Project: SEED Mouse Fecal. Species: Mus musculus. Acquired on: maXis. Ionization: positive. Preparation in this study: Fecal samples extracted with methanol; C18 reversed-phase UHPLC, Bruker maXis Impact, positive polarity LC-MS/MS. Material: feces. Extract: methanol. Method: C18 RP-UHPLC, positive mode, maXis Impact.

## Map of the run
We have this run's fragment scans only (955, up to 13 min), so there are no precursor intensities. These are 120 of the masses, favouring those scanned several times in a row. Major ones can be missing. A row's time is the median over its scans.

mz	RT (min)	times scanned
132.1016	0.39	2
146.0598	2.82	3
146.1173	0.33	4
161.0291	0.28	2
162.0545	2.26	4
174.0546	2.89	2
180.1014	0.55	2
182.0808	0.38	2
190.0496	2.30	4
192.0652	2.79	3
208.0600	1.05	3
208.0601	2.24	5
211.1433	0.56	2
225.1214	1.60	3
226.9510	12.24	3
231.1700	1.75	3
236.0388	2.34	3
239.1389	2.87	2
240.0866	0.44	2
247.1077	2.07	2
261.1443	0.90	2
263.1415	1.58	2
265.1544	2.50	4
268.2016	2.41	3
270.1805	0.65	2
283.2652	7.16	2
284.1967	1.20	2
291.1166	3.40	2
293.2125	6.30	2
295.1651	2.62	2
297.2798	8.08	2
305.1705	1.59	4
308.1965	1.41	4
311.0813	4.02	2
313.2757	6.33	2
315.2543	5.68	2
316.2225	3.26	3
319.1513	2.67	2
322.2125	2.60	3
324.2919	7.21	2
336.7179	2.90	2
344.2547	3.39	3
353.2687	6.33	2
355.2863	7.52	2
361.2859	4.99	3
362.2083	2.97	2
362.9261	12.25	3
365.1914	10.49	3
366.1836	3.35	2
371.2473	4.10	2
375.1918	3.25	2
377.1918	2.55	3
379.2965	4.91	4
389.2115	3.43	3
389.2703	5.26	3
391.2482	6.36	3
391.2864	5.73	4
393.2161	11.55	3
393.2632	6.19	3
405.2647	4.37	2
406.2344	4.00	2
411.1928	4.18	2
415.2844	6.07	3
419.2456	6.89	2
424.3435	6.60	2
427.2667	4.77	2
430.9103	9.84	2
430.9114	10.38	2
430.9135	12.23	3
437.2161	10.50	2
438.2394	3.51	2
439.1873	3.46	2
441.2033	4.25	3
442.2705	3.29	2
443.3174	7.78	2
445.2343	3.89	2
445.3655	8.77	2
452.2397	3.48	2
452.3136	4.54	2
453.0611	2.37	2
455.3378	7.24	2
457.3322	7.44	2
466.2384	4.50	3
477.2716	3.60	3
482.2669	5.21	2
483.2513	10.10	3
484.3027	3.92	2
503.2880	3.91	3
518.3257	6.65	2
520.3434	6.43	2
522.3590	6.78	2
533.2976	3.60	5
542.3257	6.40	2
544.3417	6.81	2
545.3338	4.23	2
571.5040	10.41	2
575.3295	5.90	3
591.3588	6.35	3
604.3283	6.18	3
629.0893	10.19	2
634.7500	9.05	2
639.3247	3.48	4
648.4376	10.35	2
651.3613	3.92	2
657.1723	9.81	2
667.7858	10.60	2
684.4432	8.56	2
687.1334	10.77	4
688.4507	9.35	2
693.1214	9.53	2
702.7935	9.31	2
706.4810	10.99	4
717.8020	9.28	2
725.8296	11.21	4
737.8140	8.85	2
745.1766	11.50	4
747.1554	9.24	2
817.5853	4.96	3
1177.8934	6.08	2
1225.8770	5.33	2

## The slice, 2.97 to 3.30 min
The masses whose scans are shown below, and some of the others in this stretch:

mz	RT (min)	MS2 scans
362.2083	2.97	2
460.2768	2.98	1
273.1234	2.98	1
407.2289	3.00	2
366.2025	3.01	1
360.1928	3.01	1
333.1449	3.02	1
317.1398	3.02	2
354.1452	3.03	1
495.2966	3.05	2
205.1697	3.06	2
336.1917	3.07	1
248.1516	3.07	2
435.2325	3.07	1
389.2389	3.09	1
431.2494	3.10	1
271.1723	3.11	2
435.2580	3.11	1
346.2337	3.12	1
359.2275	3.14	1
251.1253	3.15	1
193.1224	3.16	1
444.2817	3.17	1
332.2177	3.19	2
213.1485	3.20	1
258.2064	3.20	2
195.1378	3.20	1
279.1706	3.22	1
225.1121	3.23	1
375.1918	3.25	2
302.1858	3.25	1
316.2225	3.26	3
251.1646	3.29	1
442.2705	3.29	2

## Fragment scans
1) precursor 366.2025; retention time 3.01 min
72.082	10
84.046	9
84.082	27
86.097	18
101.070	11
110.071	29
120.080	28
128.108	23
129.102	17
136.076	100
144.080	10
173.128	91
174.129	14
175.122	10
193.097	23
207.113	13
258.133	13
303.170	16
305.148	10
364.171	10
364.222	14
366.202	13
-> Likely formula C18H27N3O5 ([M+H]+, ion C18H28N3O5+).
Peak assignments:
  m/z 72.082 C4H10N+
  m/z 84.046 C4H6NO+
  m/z 84.082 C5H10N+
  m/z 86.097 C5H12N+
  m/z 101.070 C4H9N2O+
  m/z 110.071 C5H8N3+
  m/z 120.080 C8H10N+
  m/z 128.108 C7H14NO+
  m/z 129.102 C6H13N2O+
  m/z 136.076 C8H10NO+
  m/z 144.080 C10H10N+
  m/z 173.128 C8H17N2O2+
  m/z 175.122 C11H15N2+
  m/z 193.097 C10H13N2O2+
  m/z 207.113 C11H15N2O2+
  m/z 258.133 C12H20NO5+
  m/z 303.170 C17H23N2O3+ (loss of CH5NO2)
  m/z 305.148 C16H21N2O4+ (loss of C2H7NO)
  m/z 366.202 precursor

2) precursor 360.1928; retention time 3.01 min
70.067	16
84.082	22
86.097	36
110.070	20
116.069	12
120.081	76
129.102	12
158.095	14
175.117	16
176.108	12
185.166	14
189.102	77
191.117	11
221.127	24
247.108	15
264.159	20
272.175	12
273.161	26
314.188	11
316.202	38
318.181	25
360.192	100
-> Tentative composition C19H26N3O4+.
Peak assignments:
  m/z 70.067 C4H8N+
  m/z 84.082 C5H10N+
  m/z 86.097 C5H12N+
  m/z 110.070 C5H8N3+
  m/z 116.069 C5H10NO2+
  m/z 120.081 C8H10N+
  m/z 129.102 C6H13N2O+
  m/z 158.095 C11H12N+
  m/z 176.108 C11H14NO+
  m/z 185.166 C10H21N2O+
  m/z 189.102 C11H13N2O+
  m/z 191.117 C11H15N2O+
  m/z 247.108 C13H15N2O3+
  m/z 264.159 C15H22NO3+ (loss of C4H4N2O)
  m/z 272.175 C16H22N3O+ (loss of C3H4O3)
  m/z 273.161 C16H21N2O2+ (loss of C3H5NO2)
  m/z 314.188 C18H24N3O2+ (loss of CH2O2)
  m/z 316.202 C18H26N3O2+ (loss of CO2)
  m/z 318.181 C17H24N3O3+ (loss of C2H2O)
  m/z 360.192 precursor

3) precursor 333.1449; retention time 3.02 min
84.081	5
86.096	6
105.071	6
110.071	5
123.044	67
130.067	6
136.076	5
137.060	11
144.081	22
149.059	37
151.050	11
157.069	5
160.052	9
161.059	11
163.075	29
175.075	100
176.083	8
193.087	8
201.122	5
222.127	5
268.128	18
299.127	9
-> Probably not a sample metabolite as such: calcium adduct ion, CaC13H27NO6+.

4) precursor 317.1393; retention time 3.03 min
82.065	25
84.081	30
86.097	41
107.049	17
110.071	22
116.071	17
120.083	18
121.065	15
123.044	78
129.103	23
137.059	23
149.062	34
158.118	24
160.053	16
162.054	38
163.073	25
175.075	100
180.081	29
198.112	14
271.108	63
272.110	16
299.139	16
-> By mass alone: 116.071 C5H10NO2+, 86.097 C5H12N+, 84.081 C5H10N+. Often a marker: 86.097 (leucine or isoleucine immonium), 84.081 (lysine or pipecolate immonium); isomers are possible. No confident formula. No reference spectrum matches.

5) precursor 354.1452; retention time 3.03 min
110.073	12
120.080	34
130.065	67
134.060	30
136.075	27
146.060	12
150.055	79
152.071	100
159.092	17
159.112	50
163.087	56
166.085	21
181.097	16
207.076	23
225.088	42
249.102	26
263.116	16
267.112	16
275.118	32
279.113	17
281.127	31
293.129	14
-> Likely formula C19H19N3O4 ([M+H]+, ion C19H20N3O4+).
Peak assignments:
  m/z 110.073 C5H8N3+
  m/z 120.080 C8H10N+
  m/z 130.065 C9H8N+
  m/z 134.060 C8H8NO+
  m/z 136.075 C8H10NO+
  m/z 146.060 C9H8NO+
  m/z 150.055 C8H8NO2+
  m/z 152.071 C8H10NO2+
  m/z 159.092 C10H11N2+
  m/z 163.087 C9H11N2O+
  m/z 181.097 C9H13N2O2+
  m/z 207.076 C10H11N2O3+
  m/z 225.088 C10H13N2O4+
  m/z 249.102 C16H13N2O+
  m/z 267.112 C16H15N2O2+ (loss of C3H5NO2)
  m/z 275.118 C18H15N2O+ (loss of CH5NO3)
  m/z 279.113 C17H15N2O2+ (loss of C2H5NO2)
  m/z 281.127 C17H17N2O2+ (loss of C2H3NO2)
  m/z 293.129 C18H17N2O2+ (loss of CH3NO2)
Possible structures for C19H19N3O4 [M+H]+ (probability):
  Cc1ncc(CO)c(C2NC(C(=O)O)Cc3c2[nH]c2ccccc32)c1O, p=0.46
  Cc1ncc(CO)c(C=NC(Cc2c[nH]c3ccccc23)C(=O)O)c1O, p=0.09
  O=C(O)C1=CC(=CC=NC(Cc2c[nH]c3ccccc23)C(=O)O)CCN1, p=0.03
  none of these, p=0.42

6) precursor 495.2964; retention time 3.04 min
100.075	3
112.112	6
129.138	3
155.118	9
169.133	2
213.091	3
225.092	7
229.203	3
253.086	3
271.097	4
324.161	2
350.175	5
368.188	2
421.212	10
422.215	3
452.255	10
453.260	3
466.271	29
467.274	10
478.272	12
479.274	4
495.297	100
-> Likely formula C28H38N4O4 ([M+H]+, ion C28H39N4O4+). Class: Macrolactams.
Peak assignments:
  m/z 100.075 C5H10NO+
  m/z 112.112 C7H14N+
  m/z 129.138 C7H17N2+
  m/z 155.118 C8H15N2O+
  m/z 169.133 C9H17N2O+
  m/z 213.091 C14H13O2+
  m/z 225.092 C15H13O2+
  m/z 229.203 C11H25N4O+
  m/z 253.086 C16H13O3+
  m/z 324.161 C20H22NO3+
  m/z 350.175 C22H24NO3+
  m/z 368.188 C22H26NO4+
  m/z 421.212 C25H29N2O4+ (loss of C3H10N2)
  m/z 452.255 C26H34N3O4+ (loss of C2H5N)
  m/z 466.271 C27H36N3O4+ (loss of CH3N)
  m/z 478.272 C28H36N3O4+ (loss of NH3)
  m/z 495.297 precursor
Possible structures for C28H38N4O4 [M+H]+ (probability):
  O=C1CC2NCCCNCCCCN(CCCN1)C(=O)CCc1ccc(O)c(c1)Oc1ccc2cc1 (in silico), p=0.17
  none of these, p=0.83

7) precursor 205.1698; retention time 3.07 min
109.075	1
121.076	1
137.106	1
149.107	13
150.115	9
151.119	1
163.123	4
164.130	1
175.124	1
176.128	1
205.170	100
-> Likely formula C13H20N2 ([M+H]+, ion C13H21N2+). A better scan would help confirm this.
Peak assignments:
  m/z 109.075 C6H9N2+ (loss of C7H12)
  m/z 121.076 C7H9N2+ (loss of C6H12)
  m/z 149.107 C9H13N2+ (loss of C4H8)
  m/z 163.123 C10H15N2+ (loss of C3H6)
  m/z 175.124 C11H15N2+ (loss of C2H6)
  m/z 205.170 precursor

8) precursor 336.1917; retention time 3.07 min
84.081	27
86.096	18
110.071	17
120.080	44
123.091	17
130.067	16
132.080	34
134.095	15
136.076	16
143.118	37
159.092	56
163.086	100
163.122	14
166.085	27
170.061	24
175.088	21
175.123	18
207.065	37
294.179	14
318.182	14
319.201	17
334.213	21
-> Likely formula C17H25N3O4 ([M+H]+, ion C17H26N3O4+).
Peak assignments:
  m/z 84.081 C5H10N+
  m/z 86.096 C5H12N+
  m/z 110.071 C5H8N3+
  m/z 120.080 C8H10N+
  m/z 123.091 C7H11N2+
  m/z 130.067 C9H8N+
  m/z 132.080 C9H10N+
  m/z 134.095 C9H12N+
  m/z 136.076 C8H10NO+
  m/z 143.118 C7H15N2O+
  m/z 159.092 C10H11N2+
  m/z 163.086 C9H11N2O+
  m/z 163.122 C10H15N2+
  m/z 166.085 C9H12NO2+
  m/z 170.061 C11H8NO+
  m/z 175.088 C10H11N2O+
  m/z 175.123 C11H15N2+
  m/z 207.065 C11H11O4+
  m/z 294.179 C15H24N3O3+ (loss of C2H2O)
  m/z 318.182 C17H24N3O3+ (loss of H2O)

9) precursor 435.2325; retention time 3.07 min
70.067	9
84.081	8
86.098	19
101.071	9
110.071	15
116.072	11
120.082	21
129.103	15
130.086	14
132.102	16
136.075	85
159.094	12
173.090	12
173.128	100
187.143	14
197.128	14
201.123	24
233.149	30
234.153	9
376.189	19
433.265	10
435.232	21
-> By mass alone: 120.082 C8H10N+, 116.072 C5H10NO2+, 101.071 C4H9N2O+, 86.098 C5H12N+, 84.081 C5H10N+, 70.067 C4H8N+. Often a marker: 120.082 (phenylalanine immonium), 86.098 (leucine or isoleucine immonium); isomers are possible. Ranked ion formulas (unconfirmed): C20H31N6O5+ 0.11. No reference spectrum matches.

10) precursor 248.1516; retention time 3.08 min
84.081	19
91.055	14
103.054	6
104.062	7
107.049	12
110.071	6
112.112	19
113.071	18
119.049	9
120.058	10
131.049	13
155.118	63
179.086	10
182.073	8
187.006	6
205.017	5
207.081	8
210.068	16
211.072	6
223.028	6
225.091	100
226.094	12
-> By mass alone: 112.112 C7H14N+, 84.081 C5H10N+. Often a marker: 84.081 (lysine or pipecolate immonium); isomers are possible. No confident formula. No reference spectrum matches.

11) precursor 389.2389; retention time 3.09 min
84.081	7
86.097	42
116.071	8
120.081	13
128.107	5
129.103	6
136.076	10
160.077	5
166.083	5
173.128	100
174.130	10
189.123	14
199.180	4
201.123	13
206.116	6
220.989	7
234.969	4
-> Tentative composition C17H33N4O6+.
Peak assignments:
  m/z 84.081 C5H10N+
  m/z 86.097 C5H12N+
  m/z 116.071 C5H10NO2+
  m/z 120.081 C8H10N+
  m/z 128.107 C7H14NO+
  m/z 129.103 C6H13N2O+
  m/z 136.076 C8H10NO+
  m/z 160.077 C10H10NO+
  m/z 166.083 C4H12N3O4+
  m/z 173.128 C8H17N2O2+
  m/z 189.123 C8H17N2O3+
  m/z 199.180 C11H23N2O+
  m/z 201.123 C9H17N2O3+

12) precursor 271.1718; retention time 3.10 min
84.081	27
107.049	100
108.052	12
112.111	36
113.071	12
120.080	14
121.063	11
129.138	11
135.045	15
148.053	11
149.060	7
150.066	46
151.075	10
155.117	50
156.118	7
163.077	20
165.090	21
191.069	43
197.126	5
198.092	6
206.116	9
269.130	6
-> By mass alone: 129.138 C7H17N2+, 112.111 C7H14N+, 84.081 C5H10N+. Often a marker: 84.081 (lysine or pipecolate immonium); isomers are possible. No confident formula. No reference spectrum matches.

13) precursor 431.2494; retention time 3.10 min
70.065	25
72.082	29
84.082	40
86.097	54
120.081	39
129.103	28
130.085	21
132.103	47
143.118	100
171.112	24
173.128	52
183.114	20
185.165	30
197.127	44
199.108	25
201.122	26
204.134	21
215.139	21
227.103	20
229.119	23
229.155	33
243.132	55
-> Likely formula C19H34N4O7 ([M+H]+, ion C19H35N4O7+). A better scan would help confirm this.
Peak assignments:
  m/z 70.065 C4H8N+
  m/z 72.082 C4H10N+
  m/z 84.082 C5H10N+
  m/z 86.097 C5H12N+
  m/z 120.081 C8H10N+
  m/z 129.103 C6H13N2O+
  m/z 132.103 C6H14NO2+
  m/z 143.118 C7H15N2O+
  m/z 171.112 C8H15N2O2+
  m/z 173.128 C8H17N2O2+
  m/z 183.114 C9H15N2O2+
  m/z 185.165 C10H21N2O+
  m/z 197.127 C10H17N2O2+
  m/z 199.108 C9H15N2O3+
  m/z 201.122 C9H17N2O3+
  m/z 204.134 C8H18N3O3+
  m/z 215.139 C10H19N2O3+
  m/z 227.103 C10H15N2O4+
  m/z 229.119 C10H17N2O4+
  m/z 229.155 C11H21N2O3+

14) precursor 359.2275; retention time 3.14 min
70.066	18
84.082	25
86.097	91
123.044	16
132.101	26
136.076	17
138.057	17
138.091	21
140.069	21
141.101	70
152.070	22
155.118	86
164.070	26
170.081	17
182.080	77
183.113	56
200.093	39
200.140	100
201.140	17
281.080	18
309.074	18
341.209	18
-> Likely formula C16H30N4O5 ([M+H]+, ion C16H31N4O5+). A better scan would help confirm this.
Peak assignments:
  m/z 70.066 C4H8N+
  m/z 84.082 C5H10N+
  m/z 86.097 C5H12N+
  m/z 123.044 C7H7O2+
  m/z 136.076 C8H10NO+
  m/z 138.057 C7H8NO2+
  m/z 138.091 C8H12NO+
  m/z 141.101 C7H13N2O+
  m/z 155.118 C8H15N2O+
  m/z 164.070 C9H10NO2+
  m/z 170.081 C8H12NO3+
  m/z 183.113 C9H15N2O2+
  m/z 200.093 C9H14NO4+
  m/z 200.140 C9H18N3O2+
Possible structures for C16H30N4O5 [M+H]+ (probability):
  Leu-Asn-Ile, CCC(C)C(NC(=O)C(CC(N)=O)NC(=O)C(N)CC(C)C)C(=O)O, p=0.13
  Ile-Asn-Ile, CCC(C)C(N)C(=O)NC(CC(N)=O)C(=O)NC(C(=O)O)C(C)CC, p=0.08
  Ile-Asn-Leu, CCC(C)C(N)C(=O)NC(CC(N)=O)C(=O)NC(CC(C)C)C(=O)O, p=0.05
  Leu-Asn-Leu, CC(C)CC(N)C(=O)NC(CC(N)=O)C(=O)NC(CC(C)C)C(=O)O, p=0.04
  none of these, p=0.70

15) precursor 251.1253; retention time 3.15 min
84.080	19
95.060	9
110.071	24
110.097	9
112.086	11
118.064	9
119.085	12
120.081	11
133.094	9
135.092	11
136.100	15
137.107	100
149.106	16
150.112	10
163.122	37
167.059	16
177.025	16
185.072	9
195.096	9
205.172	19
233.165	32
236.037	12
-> By mass alone: 150.112 C6H16NO3+, 84.080 C5H10N+. Often a marker: 84.080 (lysine or pipecolate immonium); isomers are possible. No confident formula. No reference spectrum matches.

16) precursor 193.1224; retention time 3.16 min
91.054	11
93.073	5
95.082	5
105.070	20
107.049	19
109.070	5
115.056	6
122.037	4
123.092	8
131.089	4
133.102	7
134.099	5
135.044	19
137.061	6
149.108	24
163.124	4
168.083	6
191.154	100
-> Likely formula C12H16O2 ([M+H]+, ion C12H17O2+). Much of the strong signal is not assigned to this ion.

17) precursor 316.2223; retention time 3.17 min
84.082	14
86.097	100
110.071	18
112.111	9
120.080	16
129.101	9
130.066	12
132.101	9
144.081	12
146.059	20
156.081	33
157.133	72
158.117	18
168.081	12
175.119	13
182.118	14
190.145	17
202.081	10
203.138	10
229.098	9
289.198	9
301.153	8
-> Tentative composition C15H30N3O4+. A better scan would help confirm this.
Peak assignments:
  m/z 84.082 C5H10N+
  m/z 86.097 C5H12N+
  m/z 110.071 C5H8N3+
  m/z 112.111 C7H14N+
  m/z 120.080 C8H10N+
  m/z 129.101 C6H13N2O+
  m/z 130.066 C9H8N+
  m/z 132.101 C6H14NO2+
  m/z 144.081 C10H10N+
  m/z 146.059 C9H8NO+
  m/z 156.081 C11H10N+
  m/z 157.133 C8H17N2O+
  m/z 158.117 C8H16NO2+
  m/z 168.081 C12H10N+
  m/z 182.118 C10H16NO2+
  m/z 190.145 C9H20NO3+
  m/z 202.081 C7H12N3O4+
  m/z 203.138 C9H19N2O3+

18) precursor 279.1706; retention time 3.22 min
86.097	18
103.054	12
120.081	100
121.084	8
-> Tentatively H-Phe-Leu-OH, CC(C)CC(NC(=O)C(N)Cc1ccccc1)C(=O)O or a related isomer (C15H22N2O3, [M+H]+). Class: Carboxylic acids and derivatives.
Peak assignments:
  m/z 86.097 C5H12N+
  m/z 103.054 C8H7+
  m/z 120.081 C8H10N+

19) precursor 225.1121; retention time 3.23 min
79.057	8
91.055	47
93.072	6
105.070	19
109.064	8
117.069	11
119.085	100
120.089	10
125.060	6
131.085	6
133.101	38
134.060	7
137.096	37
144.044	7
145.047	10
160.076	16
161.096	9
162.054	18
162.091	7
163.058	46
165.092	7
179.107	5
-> Composition C12H17O4+; not identified further.
Peak assignments:
  m/z 91.055 C7H7+
  m/z 93.072 C7H9+
  m/z 105.070 C8H9+
  m/z 109.064 C7H9O+
  m/z 117.069 C9H9+
  m/z 119.085 C9H11+
  m/z 125.060 C7H9O2+
  m/z 131.085 C10H11+ (loss of C2H6O4)
  m/z 133.101 C10H13+ (loss of C2H4O4)
  m/z 137.096 C9H13O+ (loss of C3H4O3)
  m/z 161.096 C11H13O+ (loss of CH2O2 + H2O)
  m/z 165.092 C10H13O2+ (loss of C2H4O2)
  m/z 179.107 C11H15O2+ (loss of CH2O2)

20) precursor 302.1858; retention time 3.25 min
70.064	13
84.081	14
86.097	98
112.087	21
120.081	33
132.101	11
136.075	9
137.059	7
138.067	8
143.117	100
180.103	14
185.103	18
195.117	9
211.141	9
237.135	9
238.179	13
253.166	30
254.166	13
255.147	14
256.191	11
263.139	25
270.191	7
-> By mass alone: 86.097 C5H12N+, 84.081 C5H10N+, 70.064 C4H8N+. Often a marker: 86.097 (leucine or isoleucine immonium); isomers are possible. No confident formula. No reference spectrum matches.

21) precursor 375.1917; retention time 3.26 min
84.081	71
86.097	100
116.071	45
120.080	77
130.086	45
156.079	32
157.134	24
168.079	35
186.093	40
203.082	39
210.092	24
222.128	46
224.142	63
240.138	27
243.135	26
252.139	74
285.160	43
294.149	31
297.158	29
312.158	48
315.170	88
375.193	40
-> Likely formula C20H26N2O5 ([M+H]+, ion C20H27N2O5+). A better scan would help confirm this.
Peak assignments:
  m/z 84.081 C5H10N+
  m/z 86.097 C5H12N+
  m/z 116.071 C5H10NO2+
  m/z 120.080 C8H10N+
  m/z 130.086 C6H12NO2+
  m/z 157.134 C8H17N2O+
  m/z 186.093 C12H12NO+
  m/z 203.082 C11H11N2O2+
  m/z 210.092 C14H12NO+
  m/z 222.128 C16H16N+
  m/z 240.138 C16H18NO+
  m/z 243.135 C11H19N2O4+
  m/z 252.139 C17H18NO+
  m/z 285.160 C17H21N2O2+ (loss of C3H6O3)
  m/z 294.149 C19H20NO2+
  m/z 312.158 C19H22NO3+ (loss of CH5NO2)
  m/z 315.170 C18H23N2O3+ (loss of C2H4O2)
  m/z 375.193 precursor

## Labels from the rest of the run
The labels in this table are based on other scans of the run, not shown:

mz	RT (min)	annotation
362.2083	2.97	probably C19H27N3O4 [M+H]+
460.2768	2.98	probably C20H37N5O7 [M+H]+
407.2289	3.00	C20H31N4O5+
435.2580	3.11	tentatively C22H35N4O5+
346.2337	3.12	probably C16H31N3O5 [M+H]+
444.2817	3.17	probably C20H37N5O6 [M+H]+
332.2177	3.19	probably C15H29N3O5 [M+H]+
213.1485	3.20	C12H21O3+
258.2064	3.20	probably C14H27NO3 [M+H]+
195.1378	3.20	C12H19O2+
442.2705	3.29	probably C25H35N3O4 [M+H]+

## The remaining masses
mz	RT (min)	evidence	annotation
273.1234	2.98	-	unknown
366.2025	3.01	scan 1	probably C18H27N3O5 [M+H]+
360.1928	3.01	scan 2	tentatively C19H26N3O4+
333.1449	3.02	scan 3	probably a calcium adduct ion
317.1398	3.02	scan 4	unknown
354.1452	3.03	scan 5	probably C19H19N3O4 [M+H]+
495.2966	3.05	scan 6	probably C28H38N4O4 [M+H]+
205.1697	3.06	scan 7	probably C13H20N2 [M+H]+
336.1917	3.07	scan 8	probably C17H25N3O4 [M+H]+
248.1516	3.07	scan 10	unknown
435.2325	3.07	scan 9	unknown
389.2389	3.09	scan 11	tentatively C17H33N4O6+
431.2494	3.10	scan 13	probably C19H34N4O7 [M+H]+
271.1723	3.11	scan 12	unknown
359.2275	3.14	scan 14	probably C16H30N4O5 [M+H]+
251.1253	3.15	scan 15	unknown
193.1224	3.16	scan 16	probably C12H16O2 [M+H]+ (the spectrum may be mixed)
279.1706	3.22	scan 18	tentatively H-Phe-Leu-OH or an isomer, C15H22N2O3 [M+H]+
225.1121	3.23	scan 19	C12H17O4+
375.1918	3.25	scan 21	probably C20H26N2O5 [M+H]+
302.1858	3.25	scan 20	unknown
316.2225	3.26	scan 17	tentatively C15H30N3O4+
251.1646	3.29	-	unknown